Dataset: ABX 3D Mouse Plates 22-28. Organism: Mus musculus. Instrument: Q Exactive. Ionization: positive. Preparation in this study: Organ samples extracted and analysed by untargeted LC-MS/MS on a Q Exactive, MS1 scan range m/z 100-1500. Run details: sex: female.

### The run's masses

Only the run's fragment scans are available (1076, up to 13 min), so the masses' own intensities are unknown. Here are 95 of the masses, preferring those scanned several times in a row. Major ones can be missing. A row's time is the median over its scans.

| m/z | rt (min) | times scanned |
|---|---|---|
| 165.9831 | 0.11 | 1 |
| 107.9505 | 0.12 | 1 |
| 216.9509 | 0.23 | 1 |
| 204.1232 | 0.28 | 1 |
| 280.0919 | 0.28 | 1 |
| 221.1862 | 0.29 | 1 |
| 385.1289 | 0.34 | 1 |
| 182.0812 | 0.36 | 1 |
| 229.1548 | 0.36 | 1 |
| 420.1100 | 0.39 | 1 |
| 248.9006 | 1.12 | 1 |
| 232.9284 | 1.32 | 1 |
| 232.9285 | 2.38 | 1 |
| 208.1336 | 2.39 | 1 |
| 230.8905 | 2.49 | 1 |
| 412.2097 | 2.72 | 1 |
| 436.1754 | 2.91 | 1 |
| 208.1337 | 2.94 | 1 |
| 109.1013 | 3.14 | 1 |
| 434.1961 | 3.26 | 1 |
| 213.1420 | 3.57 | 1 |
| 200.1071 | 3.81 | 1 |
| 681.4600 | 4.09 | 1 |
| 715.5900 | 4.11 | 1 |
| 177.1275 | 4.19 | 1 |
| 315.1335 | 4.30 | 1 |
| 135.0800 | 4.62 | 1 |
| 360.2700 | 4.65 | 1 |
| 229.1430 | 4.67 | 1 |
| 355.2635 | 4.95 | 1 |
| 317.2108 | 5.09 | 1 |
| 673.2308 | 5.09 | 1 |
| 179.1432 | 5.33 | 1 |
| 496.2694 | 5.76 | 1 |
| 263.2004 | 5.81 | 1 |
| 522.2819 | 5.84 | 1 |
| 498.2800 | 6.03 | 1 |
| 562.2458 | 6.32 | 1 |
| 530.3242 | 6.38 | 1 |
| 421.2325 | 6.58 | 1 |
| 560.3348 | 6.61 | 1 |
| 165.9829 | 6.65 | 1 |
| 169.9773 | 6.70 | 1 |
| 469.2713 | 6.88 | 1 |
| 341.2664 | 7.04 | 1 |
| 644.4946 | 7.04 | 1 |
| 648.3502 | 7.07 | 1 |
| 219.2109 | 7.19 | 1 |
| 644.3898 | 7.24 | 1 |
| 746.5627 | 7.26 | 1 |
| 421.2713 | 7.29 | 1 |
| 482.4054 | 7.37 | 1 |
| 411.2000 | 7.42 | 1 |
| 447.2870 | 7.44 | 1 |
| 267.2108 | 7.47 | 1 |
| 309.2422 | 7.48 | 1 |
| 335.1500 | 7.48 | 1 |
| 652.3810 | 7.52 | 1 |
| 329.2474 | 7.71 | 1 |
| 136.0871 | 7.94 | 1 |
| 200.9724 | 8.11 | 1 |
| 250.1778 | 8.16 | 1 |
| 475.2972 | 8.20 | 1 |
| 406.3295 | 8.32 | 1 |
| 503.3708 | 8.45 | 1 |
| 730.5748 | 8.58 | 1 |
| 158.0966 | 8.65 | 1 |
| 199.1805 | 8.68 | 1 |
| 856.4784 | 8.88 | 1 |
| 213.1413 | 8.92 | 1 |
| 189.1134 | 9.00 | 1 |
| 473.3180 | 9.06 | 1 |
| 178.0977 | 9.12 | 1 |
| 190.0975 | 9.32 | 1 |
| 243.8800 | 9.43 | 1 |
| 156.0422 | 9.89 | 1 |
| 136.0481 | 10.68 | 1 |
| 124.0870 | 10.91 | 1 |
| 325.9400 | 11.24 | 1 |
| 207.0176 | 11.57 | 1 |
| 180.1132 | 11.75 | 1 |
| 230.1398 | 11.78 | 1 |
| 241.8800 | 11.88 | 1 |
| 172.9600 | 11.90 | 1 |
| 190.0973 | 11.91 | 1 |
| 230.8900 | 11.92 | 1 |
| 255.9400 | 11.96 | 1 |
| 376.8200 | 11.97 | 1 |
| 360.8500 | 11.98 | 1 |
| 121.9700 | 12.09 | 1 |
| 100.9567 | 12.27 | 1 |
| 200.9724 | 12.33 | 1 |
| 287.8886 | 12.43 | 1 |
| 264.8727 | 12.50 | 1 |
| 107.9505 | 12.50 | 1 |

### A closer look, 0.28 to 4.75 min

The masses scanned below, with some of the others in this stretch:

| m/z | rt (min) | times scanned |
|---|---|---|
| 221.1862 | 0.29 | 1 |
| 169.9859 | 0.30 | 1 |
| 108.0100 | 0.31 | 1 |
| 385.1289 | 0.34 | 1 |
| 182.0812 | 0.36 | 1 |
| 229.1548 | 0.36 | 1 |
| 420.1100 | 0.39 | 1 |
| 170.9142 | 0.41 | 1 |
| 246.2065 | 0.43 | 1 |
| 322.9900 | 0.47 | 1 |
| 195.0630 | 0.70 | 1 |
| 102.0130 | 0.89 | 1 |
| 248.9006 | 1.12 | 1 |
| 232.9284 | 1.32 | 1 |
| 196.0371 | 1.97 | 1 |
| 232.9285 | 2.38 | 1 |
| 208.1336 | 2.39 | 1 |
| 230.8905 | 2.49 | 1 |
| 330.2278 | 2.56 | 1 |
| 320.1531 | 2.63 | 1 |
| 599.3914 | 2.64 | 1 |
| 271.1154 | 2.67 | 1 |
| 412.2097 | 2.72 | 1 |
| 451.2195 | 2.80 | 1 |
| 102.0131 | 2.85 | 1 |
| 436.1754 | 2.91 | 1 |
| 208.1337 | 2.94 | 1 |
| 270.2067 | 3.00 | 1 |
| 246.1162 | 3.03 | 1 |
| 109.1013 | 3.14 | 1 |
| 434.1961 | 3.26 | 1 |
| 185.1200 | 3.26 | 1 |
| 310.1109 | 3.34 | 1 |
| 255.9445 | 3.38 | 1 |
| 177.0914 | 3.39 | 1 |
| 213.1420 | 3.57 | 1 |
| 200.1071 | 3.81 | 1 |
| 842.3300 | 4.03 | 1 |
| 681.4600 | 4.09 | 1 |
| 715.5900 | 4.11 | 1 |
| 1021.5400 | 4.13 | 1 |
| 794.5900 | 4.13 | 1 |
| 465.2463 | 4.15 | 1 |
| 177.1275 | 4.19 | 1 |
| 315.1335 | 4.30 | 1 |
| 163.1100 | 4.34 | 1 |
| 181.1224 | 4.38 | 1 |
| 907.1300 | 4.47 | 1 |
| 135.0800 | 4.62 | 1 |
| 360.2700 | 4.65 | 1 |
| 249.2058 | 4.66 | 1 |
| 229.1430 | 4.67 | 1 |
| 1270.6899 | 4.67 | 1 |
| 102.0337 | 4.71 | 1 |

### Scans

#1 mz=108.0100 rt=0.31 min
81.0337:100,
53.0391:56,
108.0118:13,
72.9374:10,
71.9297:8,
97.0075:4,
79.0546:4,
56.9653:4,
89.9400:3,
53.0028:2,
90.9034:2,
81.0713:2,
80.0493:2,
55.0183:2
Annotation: No confident match or formula.

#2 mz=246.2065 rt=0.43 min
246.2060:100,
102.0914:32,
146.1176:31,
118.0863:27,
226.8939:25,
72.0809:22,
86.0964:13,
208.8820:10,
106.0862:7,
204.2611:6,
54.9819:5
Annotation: Best ion formula, uncertain: C13H28NO3+. Confidence 0.59.
Assigned peaks:
  72.0809 C4H10N+ loss of C9H18O3
  86.0964 C5H12N+ loss of C8H16O3
  102.0914 C5H12NO+ loss of C8H16O2
  106.0862 C4H12NO2+ loss of C9H16O
  118.0863 C5H12NO2+ loss of C8H16O
  146.1176 C7H16NO2+ loss of C6H12O
  246.2060 C13H28NO3+ precursor

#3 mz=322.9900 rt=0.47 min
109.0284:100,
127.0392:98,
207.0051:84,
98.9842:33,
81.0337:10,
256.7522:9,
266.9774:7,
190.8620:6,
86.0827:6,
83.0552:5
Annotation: Low-mass fragments fit 109.0284 C6H5O2+, 81.0337 C5H5O+.

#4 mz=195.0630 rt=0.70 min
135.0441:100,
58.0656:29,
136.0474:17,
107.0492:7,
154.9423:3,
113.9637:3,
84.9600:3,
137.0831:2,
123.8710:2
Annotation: Low-mass fragments fit 58.0656 C3H8N+.

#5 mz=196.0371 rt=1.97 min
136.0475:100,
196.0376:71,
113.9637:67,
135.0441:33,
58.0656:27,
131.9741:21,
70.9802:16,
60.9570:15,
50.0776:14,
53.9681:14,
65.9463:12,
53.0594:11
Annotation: Best ion formula, uncertain: C10H7NNaO2+. Another ion of the same compound would help confirm this.

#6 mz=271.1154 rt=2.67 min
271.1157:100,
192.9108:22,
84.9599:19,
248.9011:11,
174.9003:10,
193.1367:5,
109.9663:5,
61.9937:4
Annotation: Reads as inorganic or metal-containing ion. Confidence 0.80.

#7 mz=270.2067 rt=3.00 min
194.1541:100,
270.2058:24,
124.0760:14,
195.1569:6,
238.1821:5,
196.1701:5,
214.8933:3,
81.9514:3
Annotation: Best ion formula, uncertain: C15H28NO3+. Confidence 0.56.
Assigned peaks:
  124.0760 C7H10NO+ loss of C8H18O2
  194.1541 C12H20NO+ loss of C3H8O2
  196.1701 C12H22NO+ loss of C3H6O2
  270.2058 C15H28NO3+ precursor

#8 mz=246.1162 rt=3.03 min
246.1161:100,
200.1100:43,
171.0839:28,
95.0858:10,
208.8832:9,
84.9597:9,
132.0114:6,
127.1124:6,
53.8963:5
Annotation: Best ion formula, uncertain: C11H20NO3S+. A better scan would help confirm this. Confidence 0.81.
Assigned peaks:
  95.0858 C7H11+ loss of C4H9NO3S
  127.1124 C8H15O+ loss of C3H5NO2S
  132.0114 C4H6NO2S+ loss of C7H14O
  171.0839 C9H15OS+ loss of C2H5NO2
  200.1100 C10H18NOS+ loss of CH2O2
  246.1161 C11H20NO3S+ precursor

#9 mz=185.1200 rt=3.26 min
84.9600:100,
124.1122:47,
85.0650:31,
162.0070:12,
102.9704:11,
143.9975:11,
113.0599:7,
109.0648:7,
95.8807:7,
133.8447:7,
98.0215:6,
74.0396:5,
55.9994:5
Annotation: Not annotated.

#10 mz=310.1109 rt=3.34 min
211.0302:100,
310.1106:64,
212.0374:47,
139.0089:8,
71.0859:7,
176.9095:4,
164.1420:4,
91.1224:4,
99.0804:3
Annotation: Ranked ion formulas (unconfirmed): C15H20NO4S+, score 0.86. Top candidate: [M+H]+ of C15H19NO4S. If C15H20NO4S+: assigned product ions: 212.0374 C9H10NO3S+, 71.0859 C5H11+.

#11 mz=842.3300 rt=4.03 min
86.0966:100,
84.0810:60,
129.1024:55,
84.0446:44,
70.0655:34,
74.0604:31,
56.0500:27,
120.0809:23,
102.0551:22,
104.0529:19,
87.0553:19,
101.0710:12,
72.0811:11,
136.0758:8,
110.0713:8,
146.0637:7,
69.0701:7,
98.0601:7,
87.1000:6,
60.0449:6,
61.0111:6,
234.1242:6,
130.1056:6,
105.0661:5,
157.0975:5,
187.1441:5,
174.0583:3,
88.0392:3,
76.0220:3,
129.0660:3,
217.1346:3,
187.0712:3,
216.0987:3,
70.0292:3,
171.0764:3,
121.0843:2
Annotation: Low-mass fragments fit 157.0975 C7H13N2O2+, 136.0758 C8H10NO+, 129.1024 C6H13N2O+, 120.0809 C8H10N+, 110.0713 C5H8N3+, 105.0661 C3H9N2O2+, 102.0551 C4H8NO2+, 101.0710 C4H9N2O+, 98.0601 C5H8NO+, 87.0553 C3H7N2O+, 86.0966 C5H12N+, 84.0810 C5H10N+, 84.0446 C4H6NO+, 74.0604 C3H8NO+, 72.0811 C4H10N+, 70.0655 C4H8N+, 69.0701 C5H9+, 60.0449 C2H6NO+, 56.0500 C3H6N+. Commonly read as 120.0809 (phenylalanine immonium), 86.0966 (leucine or isoleucine immonium), 84.0810 (lysine or pipecolate immonium), though other structures fit.

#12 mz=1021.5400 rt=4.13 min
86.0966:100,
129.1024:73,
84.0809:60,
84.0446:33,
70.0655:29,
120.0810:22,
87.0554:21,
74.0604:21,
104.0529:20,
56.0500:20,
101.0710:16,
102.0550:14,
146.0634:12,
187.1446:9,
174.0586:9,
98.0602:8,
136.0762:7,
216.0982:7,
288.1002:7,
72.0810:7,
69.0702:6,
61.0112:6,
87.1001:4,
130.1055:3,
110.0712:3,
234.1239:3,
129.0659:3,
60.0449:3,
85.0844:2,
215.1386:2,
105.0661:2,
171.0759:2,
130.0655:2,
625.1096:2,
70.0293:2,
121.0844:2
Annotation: Low-mass fragments fit 136.0762 C8H10NO+, 129.1024 C6H13N2O+, 120.0810 C8H10N+, 102.0550 C4H8NO2+, 101.0710 C4H9N2O+, 98.0602 C5H8NO+, 87.0554 C3H7N2O+, 86.0966 C5H12N+, 84.0809 C5H10N+, 84.0446 C4H6NO+, 74.0604 C3H8NO+, 72.0810 C4H10N+, 70.0655 C4H8N+, 69.0702 C5H9+, 56.0500 C3H6N+. Commonly read as 120.0810 (phenylalanine immonium), 86.0966 (leucine or isoleucine immonium), 84.0809 (lysine or pipecolate immonium), though other structures fit.

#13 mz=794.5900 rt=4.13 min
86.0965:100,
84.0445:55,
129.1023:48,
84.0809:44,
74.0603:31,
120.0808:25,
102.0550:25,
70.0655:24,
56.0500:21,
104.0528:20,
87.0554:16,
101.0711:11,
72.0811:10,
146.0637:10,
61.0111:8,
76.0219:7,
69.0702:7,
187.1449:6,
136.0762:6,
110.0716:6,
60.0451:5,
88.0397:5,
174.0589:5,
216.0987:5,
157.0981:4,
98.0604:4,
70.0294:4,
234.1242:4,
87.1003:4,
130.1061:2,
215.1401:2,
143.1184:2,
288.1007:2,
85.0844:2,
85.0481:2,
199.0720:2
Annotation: Low-mass fragments fit 136.0762 C8H10NO+, 129.1023 C6H13N2O+, 120.0808 C8H10N+, 110.0716 C5H8N3+, 102.0550 C4H8NO2+, 101.0711 C4H9N2O+, 88.0397 C3H6NO2+, 87.0554 C3H7N2O+, 86.0965 C5H12N+, 84.0809 C5H10N+, 84.0445 C4H6NO+, 74.0603 C3H8NO+, 72.0811 C4H10N+, 70.0655 C4H8N+, 69.0702 C5H9+, 56.0500 C3H6N+. Commonly read as 120.0808 (phenylalanine immonium), 86.0965 (leucine or isoleucine immonium), 84.0809 (lysine or pipecolate immonium), though other structures fit.

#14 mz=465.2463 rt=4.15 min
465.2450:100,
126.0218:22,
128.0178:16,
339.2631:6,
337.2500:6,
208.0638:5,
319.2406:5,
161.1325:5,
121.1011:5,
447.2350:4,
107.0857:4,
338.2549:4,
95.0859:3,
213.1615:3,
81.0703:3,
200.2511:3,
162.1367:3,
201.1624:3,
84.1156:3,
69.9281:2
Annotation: Precursor loses H2O to 447.2350. Low-mass fragments fit 161.1325 C12H17+, 121.1011 C9H13+, 107.0857 C8H11+, 95.0859 C7H11+, 81.0703 C6H9+.

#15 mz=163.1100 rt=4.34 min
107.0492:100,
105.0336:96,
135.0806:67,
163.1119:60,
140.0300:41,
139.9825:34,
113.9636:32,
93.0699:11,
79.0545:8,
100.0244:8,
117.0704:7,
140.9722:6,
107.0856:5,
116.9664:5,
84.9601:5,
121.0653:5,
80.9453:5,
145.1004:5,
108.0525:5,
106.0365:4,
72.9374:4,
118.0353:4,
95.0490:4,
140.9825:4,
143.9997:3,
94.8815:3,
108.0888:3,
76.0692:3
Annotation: Ion C11H15O+, likely [M+H]+ of C11H14O; structure open. Confidence 0.84.
Assigned peaks:
  79.0545 C6H7+ loss of C5H8O
  93.0699 C7H9+ loss of C4H6O
  105.0336 C7H5O+ loss of C4H10
  107.0492 C7H7O+ loss of C4H8
  107.0856 C8H11+ loss of C3H4O
  117.0704 C9H9+ loss of C2H6O
  121.0653 C8H9O+ loss of C3H6
  135.0806 C9H11O+ loss of C2H4
  145.1004 C11H13+ loss of H2O
  163.1119 C11H15O+ precursor

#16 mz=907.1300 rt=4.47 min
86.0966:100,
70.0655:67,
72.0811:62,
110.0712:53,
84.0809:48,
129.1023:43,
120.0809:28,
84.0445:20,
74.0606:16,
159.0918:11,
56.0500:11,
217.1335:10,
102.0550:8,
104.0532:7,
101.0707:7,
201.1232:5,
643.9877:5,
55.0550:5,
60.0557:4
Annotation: Low-mass fragments fit 159.0918 C10H11N2+, 129.1023 C6H13N2O+, 120.0809 C8H10N+, 110.0712 C5H8N3+, 102.0550 C4H8NO2+, 101.0707 C4H9N2O+, 86.0966 C5H12N+, 84.0809 C5H10N+, 84.0445 C4H6NO+, 74.0606 C3H8NO+, 72.0811 C4H10N+, 70.0655 C4H8N+, 56.0500 C3H6N+. Commonly read as 120.0809 (phenylalanine immonium), 110.0712 (histidine immonium), 86.0966 (leucine or isoleucine immonium), though other structures fit.

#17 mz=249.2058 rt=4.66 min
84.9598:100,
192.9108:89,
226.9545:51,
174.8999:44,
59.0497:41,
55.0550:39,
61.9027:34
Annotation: Reads as inorganic or metal-containing ion. Confidence 0.80.

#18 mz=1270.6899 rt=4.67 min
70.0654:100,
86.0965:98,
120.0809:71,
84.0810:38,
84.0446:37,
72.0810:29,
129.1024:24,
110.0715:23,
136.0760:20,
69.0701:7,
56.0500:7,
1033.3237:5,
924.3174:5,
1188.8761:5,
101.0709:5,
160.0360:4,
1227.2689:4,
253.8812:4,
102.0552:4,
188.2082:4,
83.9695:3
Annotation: Low-mass fragments fit 136.0760 C8H10NO+, 129.1024 C6H13N2O+, 120.0809 C8H10N+, 110.0715 C5H8N3+, 86.0965 C5H12N+, 84.0810 C5H10N+, 84.0446 C4H6NO+, 72.0810 C4H10N+, 70.0654 C4H8N+, 69.0701 C5H9+, 56.0500 C3H6N+. Commonly read as 136.0760 (tyrosine immonium), 120.0809 (phenylalanine immonium), 110.0715 (histidine immonium), though other structures fit.

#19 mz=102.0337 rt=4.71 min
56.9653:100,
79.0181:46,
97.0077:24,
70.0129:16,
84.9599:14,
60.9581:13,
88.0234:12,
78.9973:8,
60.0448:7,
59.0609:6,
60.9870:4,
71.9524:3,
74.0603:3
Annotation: Unassigned.

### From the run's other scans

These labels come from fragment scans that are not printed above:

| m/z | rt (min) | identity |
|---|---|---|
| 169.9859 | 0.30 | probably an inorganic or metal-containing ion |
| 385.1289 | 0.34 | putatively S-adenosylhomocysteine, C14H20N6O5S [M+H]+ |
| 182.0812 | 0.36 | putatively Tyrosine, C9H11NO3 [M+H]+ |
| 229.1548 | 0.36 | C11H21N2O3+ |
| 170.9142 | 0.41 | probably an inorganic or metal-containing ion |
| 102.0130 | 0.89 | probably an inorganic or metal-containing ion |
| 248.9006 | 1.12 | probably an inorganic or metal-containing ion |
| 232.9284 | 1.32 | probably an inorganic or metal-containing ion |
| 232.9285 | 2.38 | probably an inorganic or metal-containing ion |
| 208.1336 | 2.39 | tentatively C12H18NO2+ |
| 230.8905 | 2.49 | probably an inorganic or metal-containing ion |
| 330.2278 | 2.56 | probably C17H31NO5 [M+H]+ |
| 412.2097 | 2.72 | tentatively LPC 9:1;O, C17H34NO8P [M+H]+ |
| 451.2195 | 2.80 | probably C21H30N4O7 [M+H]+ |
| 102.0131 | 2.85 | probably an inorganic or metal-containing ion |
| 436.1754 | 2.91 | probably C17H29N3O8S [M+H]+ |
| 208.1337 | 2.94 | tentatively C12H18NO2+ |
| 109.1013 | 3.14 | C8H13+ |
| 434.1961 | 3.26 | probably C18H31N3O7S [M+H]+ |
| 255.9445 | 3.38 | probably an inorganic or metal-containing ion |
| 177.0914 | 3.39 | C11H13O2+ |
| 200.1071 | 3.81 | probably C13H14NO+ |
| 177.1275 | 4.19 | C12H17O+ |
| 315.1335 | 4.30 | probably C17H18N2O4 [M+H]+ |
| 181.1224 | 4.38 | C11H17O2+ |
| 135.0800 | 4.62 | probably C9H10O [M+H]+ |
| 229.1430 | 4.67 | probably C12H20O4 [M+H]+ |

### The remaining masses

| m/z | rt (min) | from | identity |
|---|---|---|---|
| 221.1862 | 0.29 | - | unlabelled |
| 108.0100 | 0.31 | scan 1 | unlabelled |
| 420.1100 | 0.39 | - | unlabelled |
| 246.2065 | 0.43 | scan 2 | tentatively C13H28NO3+ |
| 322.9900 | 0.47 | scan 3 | unlabelled |
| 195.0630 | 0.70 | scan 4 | unlabelled |
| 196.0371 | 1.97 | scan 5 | tentatively C10H7NNaO2+ |
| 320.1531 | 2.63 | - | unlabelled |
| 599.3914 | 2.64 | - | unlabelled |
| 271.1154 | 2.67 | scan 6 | probably an inorganic or metal-containing ion |
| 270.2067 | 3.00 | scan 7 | tentatively C15H28NO3+ |
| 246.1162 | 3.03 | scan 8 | tentatively C11H20NO3S+ |
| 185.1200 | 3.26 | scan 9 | unlabelled |
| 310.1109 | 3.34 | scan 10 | unlabelled |
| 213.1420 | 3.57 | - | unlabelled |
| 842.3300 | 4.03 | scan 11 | unlabelled |
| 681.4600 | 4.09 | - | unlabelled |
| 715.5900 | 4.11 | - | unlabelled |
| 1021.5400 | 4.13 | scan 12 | unlabelled |
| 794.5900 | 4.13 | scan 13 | unlabelled |
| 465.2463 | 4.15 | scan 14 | unlabelled |
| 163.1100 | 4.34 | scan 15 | probably C11H14O [M+H]+ |
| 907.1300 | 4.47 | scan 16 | unlabelled |
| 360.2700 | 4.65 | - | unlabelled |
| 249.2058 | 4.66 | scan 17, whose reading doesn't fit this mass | unlabelled |
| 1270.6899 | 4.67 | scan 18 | unlabelled |
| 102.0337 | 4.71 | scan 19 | unlabelled |